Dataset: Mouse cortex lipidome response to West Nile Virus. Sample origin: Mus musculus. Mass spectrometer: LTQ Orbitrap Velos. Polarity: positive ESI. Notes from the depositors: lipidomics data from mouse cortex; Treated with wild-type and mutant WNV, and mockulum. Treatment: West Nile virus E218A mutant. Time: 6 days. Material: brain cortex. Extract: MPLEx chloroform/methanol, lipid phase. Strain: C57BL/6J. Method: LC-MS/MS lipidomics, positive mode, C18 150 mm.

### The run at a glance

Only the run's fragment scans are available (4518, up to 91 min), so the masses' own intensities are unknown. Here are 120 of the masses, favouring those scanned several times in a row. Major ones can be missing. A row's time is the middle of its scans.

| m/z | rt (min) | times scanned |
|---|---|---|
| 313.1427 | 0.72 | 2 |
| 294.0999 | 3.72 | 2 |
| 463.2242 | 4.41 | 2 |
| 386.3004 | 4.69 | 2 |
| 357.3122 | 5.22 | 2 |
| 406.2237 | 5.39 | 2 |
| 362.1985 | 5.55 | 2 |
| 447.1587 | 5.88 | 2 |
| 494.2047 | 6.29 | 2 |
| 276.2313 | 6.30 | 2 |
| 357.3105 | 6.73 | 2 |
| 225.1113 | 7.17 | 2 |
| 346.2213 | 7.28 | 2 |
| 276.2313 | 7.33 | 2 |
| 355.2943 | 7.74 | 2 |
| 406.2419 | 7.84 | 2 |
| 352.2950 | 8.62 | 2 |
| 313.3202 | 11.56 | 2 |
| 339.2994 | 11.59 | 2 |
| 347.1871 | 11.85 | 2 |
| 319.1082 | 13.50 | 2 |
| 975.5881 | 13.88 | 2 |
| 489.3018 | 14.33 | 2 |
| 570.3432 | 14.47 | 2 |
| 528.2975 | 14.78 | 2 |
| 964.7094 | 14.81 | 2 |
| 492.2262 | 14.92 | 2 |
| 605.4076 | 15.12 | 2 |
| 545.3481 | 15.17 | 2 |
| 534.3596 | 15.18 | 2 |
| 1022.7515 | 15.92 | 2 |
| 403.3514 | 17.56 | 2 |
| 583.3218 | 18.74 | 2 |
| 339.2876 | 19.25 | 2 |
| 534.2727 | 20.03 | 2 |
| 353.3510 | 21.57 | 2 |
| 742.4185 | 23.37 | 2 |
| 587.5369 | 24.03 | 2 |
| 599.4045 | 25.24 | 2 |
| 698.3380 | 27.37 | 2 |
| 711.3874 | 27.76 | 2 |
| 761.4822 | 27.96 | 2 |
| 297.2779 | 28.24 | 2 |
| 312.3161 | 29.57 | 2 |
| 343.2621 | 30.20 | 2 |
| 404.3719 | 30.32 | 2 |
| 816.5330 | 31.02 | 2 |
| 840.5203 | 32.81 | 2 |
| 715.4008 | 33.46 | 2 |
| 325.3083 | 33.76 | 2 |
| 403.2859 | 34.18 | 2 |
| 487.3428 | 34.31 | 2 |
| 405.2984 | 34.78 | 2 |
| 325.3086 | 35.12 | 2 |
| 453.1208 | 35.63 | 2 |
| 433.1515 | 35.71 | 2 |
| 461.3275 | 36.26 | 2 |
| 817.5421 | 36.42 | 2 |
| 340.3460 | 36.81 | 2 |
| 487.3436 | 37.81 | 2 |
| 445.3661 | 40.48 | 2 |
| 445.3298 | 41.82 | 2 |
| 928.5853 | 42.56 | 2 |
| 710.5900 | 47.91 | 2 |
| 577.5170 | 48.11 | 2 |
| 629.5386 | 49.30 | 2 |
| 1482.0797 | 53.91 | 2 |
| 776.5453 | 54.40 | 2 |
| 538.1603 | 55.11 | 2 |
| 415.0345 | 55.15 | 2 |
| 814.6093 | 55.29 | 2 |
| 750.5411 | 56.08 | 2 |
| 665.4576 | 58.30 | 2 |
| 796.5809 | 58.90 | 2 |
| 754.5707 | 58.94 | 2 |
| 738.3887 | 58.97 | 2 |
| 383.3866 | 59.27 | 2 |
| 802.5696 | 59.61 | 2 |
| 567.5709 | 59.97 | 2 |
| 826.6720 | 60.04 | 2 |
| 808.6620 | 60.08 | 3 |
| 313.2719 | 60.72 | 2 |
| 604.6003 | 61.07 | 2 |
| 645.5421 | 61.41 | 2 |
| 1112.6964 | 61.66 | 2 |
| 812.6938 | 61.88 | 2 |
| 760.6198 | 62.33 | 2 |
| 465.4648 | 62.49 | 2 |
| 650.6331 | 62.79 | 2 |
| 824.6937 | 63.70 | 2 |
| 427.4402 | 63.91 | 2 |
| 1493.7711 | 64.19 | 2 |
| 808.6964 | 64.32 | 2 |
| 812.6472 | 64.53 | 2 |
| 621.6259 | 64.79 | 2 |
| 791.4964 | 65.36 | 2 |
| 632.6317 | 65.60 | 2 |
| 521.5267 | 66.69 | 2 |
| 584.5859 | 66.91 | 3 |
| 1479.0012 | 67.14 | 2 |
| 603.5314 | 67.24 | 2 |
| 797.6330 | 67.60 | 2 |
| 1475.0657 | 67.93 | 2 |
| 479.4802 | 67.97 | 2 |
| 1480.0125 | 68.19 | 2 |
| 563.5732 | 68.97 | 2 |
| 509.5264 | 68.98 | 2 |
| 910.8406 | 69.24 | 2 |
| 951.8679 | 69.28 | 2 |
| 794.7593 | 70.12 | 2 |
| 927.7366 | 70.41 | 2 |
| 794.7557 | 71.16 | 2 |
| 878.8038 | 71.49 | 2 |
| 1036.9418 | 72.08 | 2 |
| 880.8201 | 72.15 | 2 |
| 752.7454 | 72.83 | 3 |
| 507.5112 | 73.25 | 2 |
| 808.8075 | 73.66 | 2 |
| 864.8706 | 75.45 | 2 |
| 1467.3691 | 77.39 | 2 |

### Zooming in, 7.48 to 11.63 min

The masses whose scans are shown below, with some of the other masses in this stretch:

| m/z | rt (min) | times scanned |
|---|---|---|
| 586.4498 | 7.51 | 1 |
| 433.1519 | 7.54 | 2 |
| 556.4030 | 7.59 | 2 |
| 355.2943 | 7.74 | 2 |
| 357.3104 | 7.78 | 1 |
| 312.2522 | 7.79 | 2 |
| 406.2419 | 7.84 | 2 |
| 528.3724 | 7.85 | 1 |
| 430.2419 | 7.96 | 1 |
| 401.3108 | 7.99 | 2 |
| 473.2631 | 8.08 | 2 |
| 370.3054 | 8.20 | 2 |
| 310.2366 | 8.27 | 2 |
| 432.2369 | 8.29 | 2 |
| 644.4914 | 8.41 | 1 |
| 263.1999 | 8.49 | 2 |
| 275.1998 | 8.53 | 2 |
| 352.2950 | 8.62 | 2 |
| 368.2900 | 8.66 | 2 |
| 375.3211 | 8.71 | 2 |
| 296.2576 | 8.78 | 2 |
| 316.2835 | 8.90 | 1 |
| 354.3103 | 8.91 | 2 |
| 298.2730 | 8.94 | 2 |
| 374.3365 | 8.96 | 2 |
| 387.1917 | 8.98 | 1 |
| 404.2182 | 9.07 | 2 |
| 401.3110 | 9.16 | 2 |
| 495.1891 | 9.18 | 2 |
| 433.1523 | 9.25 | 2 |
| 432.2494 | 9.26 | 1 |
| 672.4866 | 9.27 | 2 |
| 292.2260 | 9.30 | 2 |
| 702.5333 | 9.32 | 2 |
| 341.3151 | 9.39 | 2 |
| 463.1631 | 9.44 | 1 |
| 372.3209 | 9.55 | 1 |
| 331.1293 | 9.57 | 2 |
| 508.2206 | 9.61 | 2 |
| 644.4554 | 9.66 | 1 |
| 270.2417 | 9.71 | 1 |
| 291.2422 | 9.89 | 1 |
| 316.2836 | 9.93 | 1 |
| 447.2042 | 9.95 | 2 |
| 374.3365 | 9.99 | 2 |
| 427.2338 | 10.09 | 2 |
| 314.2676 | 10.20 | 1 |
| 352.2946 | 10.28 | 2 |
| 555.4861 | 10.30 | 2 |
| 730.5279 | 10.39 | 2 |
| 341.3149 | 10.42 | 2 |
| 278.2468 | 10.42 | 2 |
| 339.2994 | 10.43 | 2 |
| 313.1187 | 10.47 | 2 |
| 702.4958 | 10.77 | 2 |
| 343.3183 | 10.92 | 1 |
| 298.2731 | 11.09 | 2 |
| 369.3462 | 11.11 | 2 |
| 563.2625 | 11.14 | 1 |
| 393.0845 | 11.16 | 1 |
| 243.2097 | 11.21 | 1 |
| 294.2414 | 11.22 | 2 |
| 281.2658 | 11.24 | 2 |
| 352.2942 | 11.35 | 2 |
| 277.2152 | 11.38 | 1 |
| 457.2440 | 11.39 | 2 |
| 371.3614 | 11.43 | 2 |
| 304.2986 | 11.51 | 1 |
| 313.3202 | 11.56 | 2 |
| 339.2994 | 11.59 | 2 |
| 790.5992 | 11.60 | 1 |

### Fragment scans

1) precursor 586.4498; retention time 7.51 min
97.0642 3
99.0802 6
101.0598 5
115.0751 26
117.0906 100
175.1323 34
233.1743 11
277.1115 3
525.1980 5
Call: Likely formula C29H60O10 ([M+NH4]+, ion C29H64NO10+).
Peak assignments:
- 99.0802 C6H11O+
- 101.0598 C5H9O2+
- 115.0751 C6H11O2+
- 117.0906 C6H13O2+
- 175.1323 C9H19O3+
- 233.1743 C12H25O4+
Ranked candidates for C29H60O10 [M+NH4]+:
- CCOCC(C)OCC(C)OCC(C)OCC(C)OCC(C)OCC(C)OCC(C)OCC(C)OCC(C)O, p=35%
- CCOC(C)COC(C)COC(C)COC(C)COC(C)COC(C)COC(C)COC(C)COC(C)CO, p=27%
- something else, p=38%

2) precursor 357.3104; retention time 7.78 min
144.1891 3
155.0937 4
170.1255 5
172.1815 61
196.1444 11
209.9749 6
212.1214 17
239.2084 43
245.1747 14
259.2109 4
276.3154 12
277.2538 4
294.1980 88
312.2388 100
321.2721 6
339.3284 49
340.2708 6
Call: Best ion formula, uncertain: C20H41N2O3+. Some main peaks are unassigned, so the spectrum may be mixed.

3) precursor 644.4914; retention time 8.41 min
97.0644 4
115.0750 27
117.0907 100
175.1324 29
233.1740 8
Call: Likely formula C32H66O11 ([M+NH4]+, ion C32H70NO11+).
Peak assignments:
- 115.0750 C6H11O2+
- 117.0907 C6H13O2+
- 175.1324 C9H19O3+
- 233.1740 C12H25O4+
Ranked candidates for C32H66O11 [M+NH4]+:
- CCOC(C)COC(C)COC(C)COC(C)COC(C)COC(C)COC(C)COC(C)COC(C)COC(C)CO, p=22%
- CCOCC(C)OCC(C)OCC(C)OCC(C)OCC(C)OCC(C)OCC(C)OCC(C)OCC(C)OCC(C)O (in silico), p=5%
- something else, p=73%

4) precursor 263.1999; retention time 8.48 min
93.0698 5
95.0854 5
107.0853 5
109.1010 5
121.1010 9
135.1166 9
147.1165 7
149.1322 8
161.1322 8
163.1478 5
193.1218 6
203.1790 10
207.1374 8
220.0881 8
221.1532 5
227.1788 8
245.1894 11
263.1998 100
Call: Ion formula C17H27O2+; adduct and structure open.
Peak assignments:
- 93.0698 C7H9+
- 95.0854 C7H11+
- 107.0853 C8H11+
- 109.1010 C8H13+
- 121.1010 C9H13+
- 135.1166 C10H15+
- 147.1165 C11H15+
- 149.1322 C11H17+
- 161.1322 C12H17+
- 163.1478 C12H19+
- 193.1218 C12H17O2+ (loss of C5H10)
- 203.1790 C15H23+ (loss of C2H4O2)
- 207.1374 C13H19O2+ (loss of C4H8)
- 221.1532 C14H21O2+ (loss of C3H6)
- 227.1788 C17H23+ (loss of 2 H2O)
- 245.1894 C17H25O+ (loss of H2O)
- 263.1998 C17H27O2+ (precursor)

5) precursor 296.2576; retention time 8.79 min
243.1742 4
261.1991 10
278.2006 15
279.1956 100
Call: Ion formula C18H34NO2+; adduct and structure open. A better scan would help confirm this. Some main peaks are unassigned, so the spectrum may be mixed.

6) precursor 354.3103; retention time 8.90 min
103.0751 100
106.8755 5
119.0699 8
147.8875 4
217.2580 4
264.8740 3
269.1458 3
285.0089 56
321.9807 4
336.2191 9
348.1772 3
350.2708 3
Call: Likely siloxane background ion. A better scan would help confirm this.

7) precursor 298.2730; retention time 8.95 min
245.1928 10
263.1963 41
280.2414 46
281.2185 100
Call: Ion formula C18H36NO2+; adduct and structure open. A better scan would help confirm this. Some main peaks are unassigned, so the spectrum may be mixed.

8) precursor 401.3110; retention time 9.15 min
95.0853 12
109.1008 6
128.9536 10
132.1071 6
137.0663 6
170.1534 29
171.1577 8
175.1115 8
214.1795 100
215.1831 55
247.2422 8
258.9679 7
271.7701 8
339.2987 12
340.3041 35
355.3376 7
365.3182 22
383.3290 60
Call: Low-mass fragments fit 109.1008 C8H13+, 95.0853 C7H11+.

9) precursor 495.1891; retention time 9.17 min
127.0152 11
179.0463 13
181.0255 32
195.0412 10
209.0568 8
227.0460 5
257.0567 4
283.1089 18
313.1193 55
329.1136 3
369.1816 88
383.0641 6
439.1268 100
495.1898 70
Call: Formula candidates: C21H37O9P2+ 0.81. Top candidate: [M+H]+ of C21H36O9P2. If C21H37O9P2+: assigned product ions: 439.1268 C17H29O9P2+, 383.0641 C13H21O9P2+, 369.1816 C19H30O5P+, 313.1193 C15H22O5P+, 283.1089 C14H20O4P+, 227.0460 C10H12O4P+, 209.0568 C7H14O5P+, 195.0412 C6H12O5P+, 181.0255 C5H10O5P+, 179.0463 C6H12O4P+, 127.0152 C2H8O4P+. Precursor loses C4H8 to 439.1268.

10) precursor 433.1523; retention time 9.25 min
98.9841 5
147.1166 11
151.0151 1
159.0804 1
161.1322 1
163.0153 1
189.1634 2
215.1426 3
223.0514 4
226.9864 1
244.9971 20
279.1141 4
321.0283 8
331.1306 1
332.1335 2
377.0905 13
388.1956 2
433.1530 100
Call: Formula candidates: C19H31O7P2+ 0.21. Precursor loses C4H8 to 377.0905. Low-mass fragments fit 161.1322 C12H17+, 147.1166 C11H15+.

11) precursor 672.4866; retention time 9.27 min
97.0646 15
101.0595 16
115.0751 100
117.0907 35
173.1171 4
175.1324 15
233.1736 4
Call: Likely formula C33H66O12 ([M+NH4]+, ion C33H70NO12+).
Peak assignments:
- 97.0646 C6H9O+
- 101.0595 C5H9O2+
- 115.0751 C6H11O2+
- 117.0907 C6H13O2+
- 175.1324 C9H19O3+
- 233.1736 C12H25O4+
Ranked candidates for C33H66O12 [M+NH4]+:
- CC(O)COC(C)COC(C)COC(C)COC(C)COC(C)COC(C)COC(C)COC(C)COC(C)COCC1CO1 (in silico), p=13%
- something else, p=87%

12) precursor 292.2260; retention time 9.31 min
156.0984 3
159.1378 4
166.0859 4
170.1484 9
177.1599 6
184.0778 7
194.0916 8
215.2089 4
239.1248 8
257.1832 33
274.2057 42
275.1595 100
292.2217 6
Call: Best ion formula, uncertain: C18H30NO2+. Some main peaks are unassigned, so the spectrum may be mixed.

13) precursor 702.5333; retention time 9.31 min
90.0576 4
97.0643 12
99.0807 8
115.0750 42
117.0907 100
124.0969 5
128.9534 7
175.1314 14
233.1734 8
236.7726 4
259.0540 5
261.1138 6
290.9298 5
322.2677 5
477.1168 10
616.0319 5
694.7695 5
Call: Likely formula C35H72O12 ([M+NH4]+, ion C35H76NO12+). Class: Organooxygen compounds.
Peak assignments:
- 97.0643 C6H9O+
- 99.0807 C6H11O+
- 115.0750 C6H11O2+
- 117.0907 C6H13O2+
- 233.1734 C12H25O4+

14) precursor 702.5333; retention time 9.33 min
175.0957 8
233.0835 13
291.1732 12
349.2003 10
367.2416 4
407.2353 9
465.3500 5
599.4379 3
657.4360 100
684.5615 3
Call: Best ion formula, uncertain: C35H76NO12+. A better scan would help confirm this. Some main peaks are unassigned, so the spectrum may be mixed.

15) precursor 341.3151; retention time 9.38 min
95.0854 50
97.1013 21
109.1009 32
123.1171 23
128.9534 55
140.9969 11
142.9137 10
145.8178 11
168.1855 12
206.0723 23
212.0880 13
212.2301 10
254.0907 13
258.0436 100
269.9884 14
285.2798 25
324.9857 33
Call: Best ion formula, uncertain: C20H41N2O2+. Another ion of the same compound would help confirm this.

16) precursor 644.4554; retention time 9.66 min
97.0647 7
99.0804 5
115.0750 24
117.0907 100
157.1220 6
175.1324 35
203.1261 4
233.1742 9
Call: Formula candidates: C31H66NO12+ 0.67. Top candidate: [M+NH4]+ of C31H62O12. If C31H66NO12+: fragments: 233.1742 C12H25O4+, 175.1324 C9H19O3+, 157.1220 C9H17O2+, 117.0907 C6H13O2+, 115.0750 C6H11O2+, 99.0804 C6H11O+, 97.0647 C6H9O+.

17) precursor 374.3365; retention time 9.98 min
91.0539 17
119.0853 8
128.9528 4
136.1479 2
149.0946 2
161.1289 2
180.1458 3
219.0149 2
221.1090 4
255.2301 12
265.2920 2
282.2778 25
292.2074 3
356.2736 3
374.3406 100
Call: Formula candidates: C20H44N3O3+ 0.10. Low-mass fragments fit 119.0853 C9H11+, 91.0539 C7H7+.

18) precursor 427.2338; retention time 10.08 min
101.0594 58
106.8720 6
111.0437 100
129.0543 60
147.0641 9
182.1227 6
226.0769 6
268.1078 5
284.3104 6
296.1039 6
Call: Low-mass fragments fit 129.0543 C6H9O3+, 111.0437 C6H7O2+, 101.0594 C5H9O2+.

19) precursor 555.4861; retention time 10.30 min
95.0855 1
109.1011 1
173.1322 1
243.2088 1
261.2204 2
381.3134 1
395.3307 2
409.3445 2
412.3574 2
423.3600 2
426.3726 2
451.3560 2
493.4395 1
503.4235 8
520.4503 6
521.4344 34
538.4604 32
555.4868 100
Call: Best ion formula, uncertain: C36H63N2O2+. A better scan would help confirm this.

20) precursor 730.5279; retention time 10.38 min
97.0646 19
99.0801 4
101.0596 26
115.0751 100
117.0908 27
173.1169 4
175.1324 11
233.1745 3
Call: Likely formula C36H72O13 ([M+NH4]+, ion C36H76NO13+).
Peak assignments:
- 97.0646 C6H9O+
- 101.0596 C5H9O2+
- 115.0751 C6H11O2+
- 117.0908 C6H13O2+
- 175.1324 C9H19O3+
Ranked candidates for C36H72O13 [M+NH4]+:
- CC(O)COC(C)COC(C)COC(C)COC(C)COC(C)COC(C)COC(C)COC(C)COC(C)COC(C)COCC1CO1 (in silico), p=11%
- something else, p=89%

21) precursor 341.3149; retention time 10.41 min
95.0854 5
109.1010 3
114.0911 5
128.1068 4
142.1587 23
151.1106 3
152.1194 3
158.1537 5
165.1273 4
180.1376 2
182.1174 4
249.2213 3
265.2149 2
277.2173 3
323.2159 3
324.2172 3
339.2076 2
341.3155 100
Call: Best ion formula, uncertain: C20H41N2O2+.
Peak assignments:
- 95.0854 C7H11+
- 109.1010 C8H13+
- 114.0911 C6H12NO+
- 128.1068 C7H14NO+
- 142.1587 C9H20N+
- 151.1106 C10H15O+
- 158.1537 C9H20NO+
- 165.1273 C11H17O+
- 180.1376 C11H18NO+
- 182.1174 C10H16NO2+
- 249.2213 C17H29O+
- 341.3155 C20H41N2O2+ (precursor)

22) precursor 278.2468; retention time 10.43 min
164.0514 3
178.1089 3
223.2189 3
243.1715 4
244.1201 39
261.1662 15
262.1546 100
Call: Ion formula C18H32NO+; adduct and structure open. A better scan would help confirm this. Some main peaks are unassigned, so the spectrum may be mixed.

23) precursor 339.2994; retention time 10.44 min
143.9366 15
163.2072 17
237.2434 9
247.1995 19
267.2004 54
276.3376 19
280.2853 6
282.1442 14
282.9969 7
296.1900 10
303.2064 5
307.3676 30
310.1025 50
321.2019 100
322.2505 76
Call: Best ion formula, uncertain: C20H39N2O2+. A better scan would help confirm this. Some main peaks are unassigned, so the spectrum may be mixed.

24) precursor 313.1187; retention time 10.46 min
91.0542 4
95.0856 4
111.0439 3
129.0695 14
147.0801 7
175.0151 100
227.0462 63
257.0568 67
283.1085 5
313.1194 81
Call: Formula candidates: C15H22O5P+ 0.68; C20H18NaO2+ 0.10. Top candidate: [M+H]+ of C15H21O5P. If C15H22O5P+: peaks explained: 283.1085 C14H20O4P+, 257.0568 C11H14O5P+, 227.0462 C10H12O4P+, 175.0151 C6H8O4P+, 147.0801 C10H11O+, 129.0695 C10H9+, 95.0856 C7H11+. Precursor loses C4H8 to 257.0568.

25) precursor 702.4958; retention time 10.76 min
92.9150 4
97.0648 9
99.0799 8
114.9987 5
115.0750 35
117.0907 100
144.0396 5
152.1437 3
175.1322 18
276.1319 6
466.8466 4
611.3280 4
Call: Low-mass fragments fit 117.0907 C6H13O2+, 115.0750 C6H11O2+, 97.0648 C6H9O+.

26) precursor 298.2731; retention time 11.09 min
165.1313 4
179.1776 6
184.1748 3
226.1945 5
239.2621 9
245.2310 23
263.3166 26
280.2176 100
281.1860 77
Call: Best ion formula, uncertain: C18H36NO2+. Some main peaks are unassigned, so the spectrum may be mixed.

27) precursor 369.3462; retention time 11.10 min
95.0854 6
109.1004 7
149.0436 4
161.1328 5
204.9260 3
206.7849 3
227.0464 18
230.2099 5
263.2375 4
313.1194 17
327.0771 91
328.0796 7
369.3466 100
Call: Low-mass fragments fit 161.1328 C12H17+, 109.1004 C8H13+, 95.0854 C7H11+.

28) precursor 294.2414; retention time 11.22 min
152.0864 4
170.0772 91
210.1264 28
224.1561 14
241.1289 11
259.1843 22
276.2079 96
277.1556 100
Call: Ion formula C18H32NO2+; adduct and structure open. A better scan would help confirm this. Some main peaks are unassigned, so the spectrum may be mixed.

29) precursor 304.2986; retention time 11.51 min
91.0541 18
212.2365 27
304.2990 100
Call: Benzododecinium, CCCCCCCCCCCC[N+](C)(C)Cc1ccccc1 or a close isomer (C21H38N, [M]+). Class: Benzene and substituted derivatives.
Peak assignments:
- 91.0541 C7H7+
- 212.2365 C14H30N+ (loss of C7H8)
- 304.2990 C21H38N+ (precursor)

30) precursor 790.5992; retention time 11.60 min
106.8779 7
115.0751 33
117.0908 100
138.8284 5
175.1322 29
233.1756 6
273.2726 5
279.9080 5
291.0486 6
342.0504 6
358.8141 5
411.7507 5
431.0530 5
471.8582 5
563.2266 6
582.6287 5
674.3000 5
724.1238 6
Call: Low-mass fragments fit 117.0908 C6H13O2+, 115.0751 C6H11O2+.

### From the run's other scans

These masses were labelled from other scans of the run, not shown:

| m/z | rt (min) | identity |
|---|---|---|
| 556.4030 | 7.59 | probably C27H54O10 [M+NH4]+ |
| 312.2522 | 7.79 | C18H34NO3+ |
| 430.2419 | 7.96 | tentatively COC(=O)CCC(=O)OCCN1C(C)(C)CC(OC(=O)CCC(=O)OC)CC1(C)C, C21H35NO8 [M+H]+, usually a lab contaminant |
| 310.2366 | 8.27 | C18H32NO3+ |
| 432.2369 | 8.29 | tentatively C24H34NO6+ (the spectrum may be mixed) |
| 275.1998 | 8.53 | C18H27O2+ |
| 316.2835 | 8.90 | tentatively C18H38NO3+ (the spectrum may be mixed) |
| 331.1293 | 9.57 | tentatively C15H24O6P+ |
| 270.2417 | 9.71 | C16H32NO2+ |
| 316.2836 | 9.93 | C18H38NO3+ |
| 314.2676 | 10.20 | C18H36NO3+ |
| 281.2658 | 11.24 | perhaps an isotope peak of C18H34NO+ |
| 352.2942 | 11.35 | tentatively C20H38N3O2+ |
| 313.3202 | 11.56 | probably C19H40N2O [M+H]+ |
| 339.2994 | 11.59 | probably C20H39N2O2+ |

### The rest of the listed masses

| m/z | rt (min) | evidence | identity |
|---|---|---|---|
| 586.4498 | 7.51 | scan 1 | probably C29H60O10 [M+NH4]+ |
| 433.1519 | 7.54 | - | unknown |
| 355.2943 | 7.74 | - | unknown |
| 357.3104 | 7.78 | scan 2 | tentatively C20H41N2O3+ (the spectrum may be mixed) |
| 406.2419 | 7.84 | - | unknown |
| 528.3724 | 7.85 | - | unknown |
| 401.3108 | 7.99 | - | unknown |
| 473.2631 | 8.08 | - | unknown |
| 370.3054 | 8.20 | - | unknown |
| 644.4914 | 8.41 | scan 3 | probably C32H66O11 [M+NH4]+ |
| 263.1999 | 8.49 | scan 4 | C17H27O2+ |
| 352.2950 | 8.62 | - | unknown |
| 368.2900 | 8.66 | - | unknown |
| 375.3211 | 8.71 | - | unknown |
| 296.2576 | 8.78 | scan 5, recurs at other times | probably C18H34NO2+ (the spectrum may be mixed) (perhaps background, or a peak's tail) |
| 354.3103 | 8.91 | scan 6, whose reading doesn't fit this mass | unknown |
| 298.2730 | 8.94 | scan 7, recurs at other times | probably C18H36NO2+ (the spectrum may be mixed) (perhaps background, or a peak's tail) |
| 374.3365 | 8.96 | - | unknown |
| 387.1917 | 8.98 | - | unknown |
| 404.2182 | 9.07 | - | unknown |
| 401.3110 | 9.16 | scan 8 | unknown |
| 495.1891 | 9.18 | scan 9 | unknown |
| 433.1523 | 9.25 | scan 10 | unknown |
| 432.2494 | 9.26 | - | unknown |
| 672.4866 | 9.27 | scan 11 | probably C33H66O12 [M+NH4]+ |
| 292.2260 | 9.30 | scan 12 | tentatively C18H30NO2+ (the spectrum may be mixed) |
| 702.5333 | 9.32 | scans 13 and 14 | probably C35H72O12 [M+NH4]+ |
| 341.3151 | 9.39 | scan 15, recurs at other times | tentatively C20H41N2O2+ (perhaps background, or a peak's tail) |
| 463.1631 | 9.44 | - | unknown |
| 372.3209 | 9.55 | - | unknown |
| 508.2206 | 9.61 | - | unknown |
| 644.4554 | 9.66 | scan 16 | unknown |
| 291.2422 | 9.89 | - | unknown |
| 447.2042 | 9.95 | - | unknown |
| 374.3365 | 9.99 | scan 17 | unknown |
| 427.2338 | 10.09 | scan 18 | unknown |
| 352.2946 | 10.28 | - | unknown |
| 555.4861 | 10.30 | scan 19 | tentatively C36H63N2O2+ |
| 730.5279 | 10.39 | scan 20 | probably C36H72O13 [M+NH4]+ |
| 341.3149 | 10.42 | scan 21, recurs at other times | tentatively C20H41N2O2+ (perhaps background, or a peak's tail) |
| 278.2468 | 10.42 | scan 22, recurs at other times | probably C18H32NO+ (the spectrum may be mixed) (perhaps background, or a peak's tail) |
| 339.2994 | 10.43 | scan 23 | tentatively C20H39N2O2+ (the spectrum may be mixed) |
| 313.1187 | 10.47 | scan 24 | unknown |
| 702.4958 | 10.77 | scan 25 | unknown |
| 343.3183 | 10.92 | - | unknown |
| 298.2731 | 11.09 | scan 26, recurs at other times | tentatively C18H36NO2+ (the spectrum may be mixed) (perhaps background, or a peak's tail) |
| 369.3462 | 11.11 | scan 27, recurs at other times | unknown (perhaps background, or a peak's tail) |
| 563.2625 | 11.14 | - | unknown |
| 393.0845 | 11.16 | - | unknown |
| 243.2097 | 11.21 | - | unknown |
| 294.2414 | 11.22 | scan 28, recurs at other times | probably C18H32NO2+ (the spectrum may be mixed) (perhaps background, or a peak's tail) |
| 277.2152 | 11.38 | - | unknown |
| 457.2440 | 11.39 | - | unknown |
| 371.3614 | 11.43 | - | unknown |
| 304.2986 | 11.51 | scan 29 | Benzododecinium or an isomer, C21H38N [M]+, usually a lab contaminant |
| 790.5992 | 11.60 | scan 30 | unknown |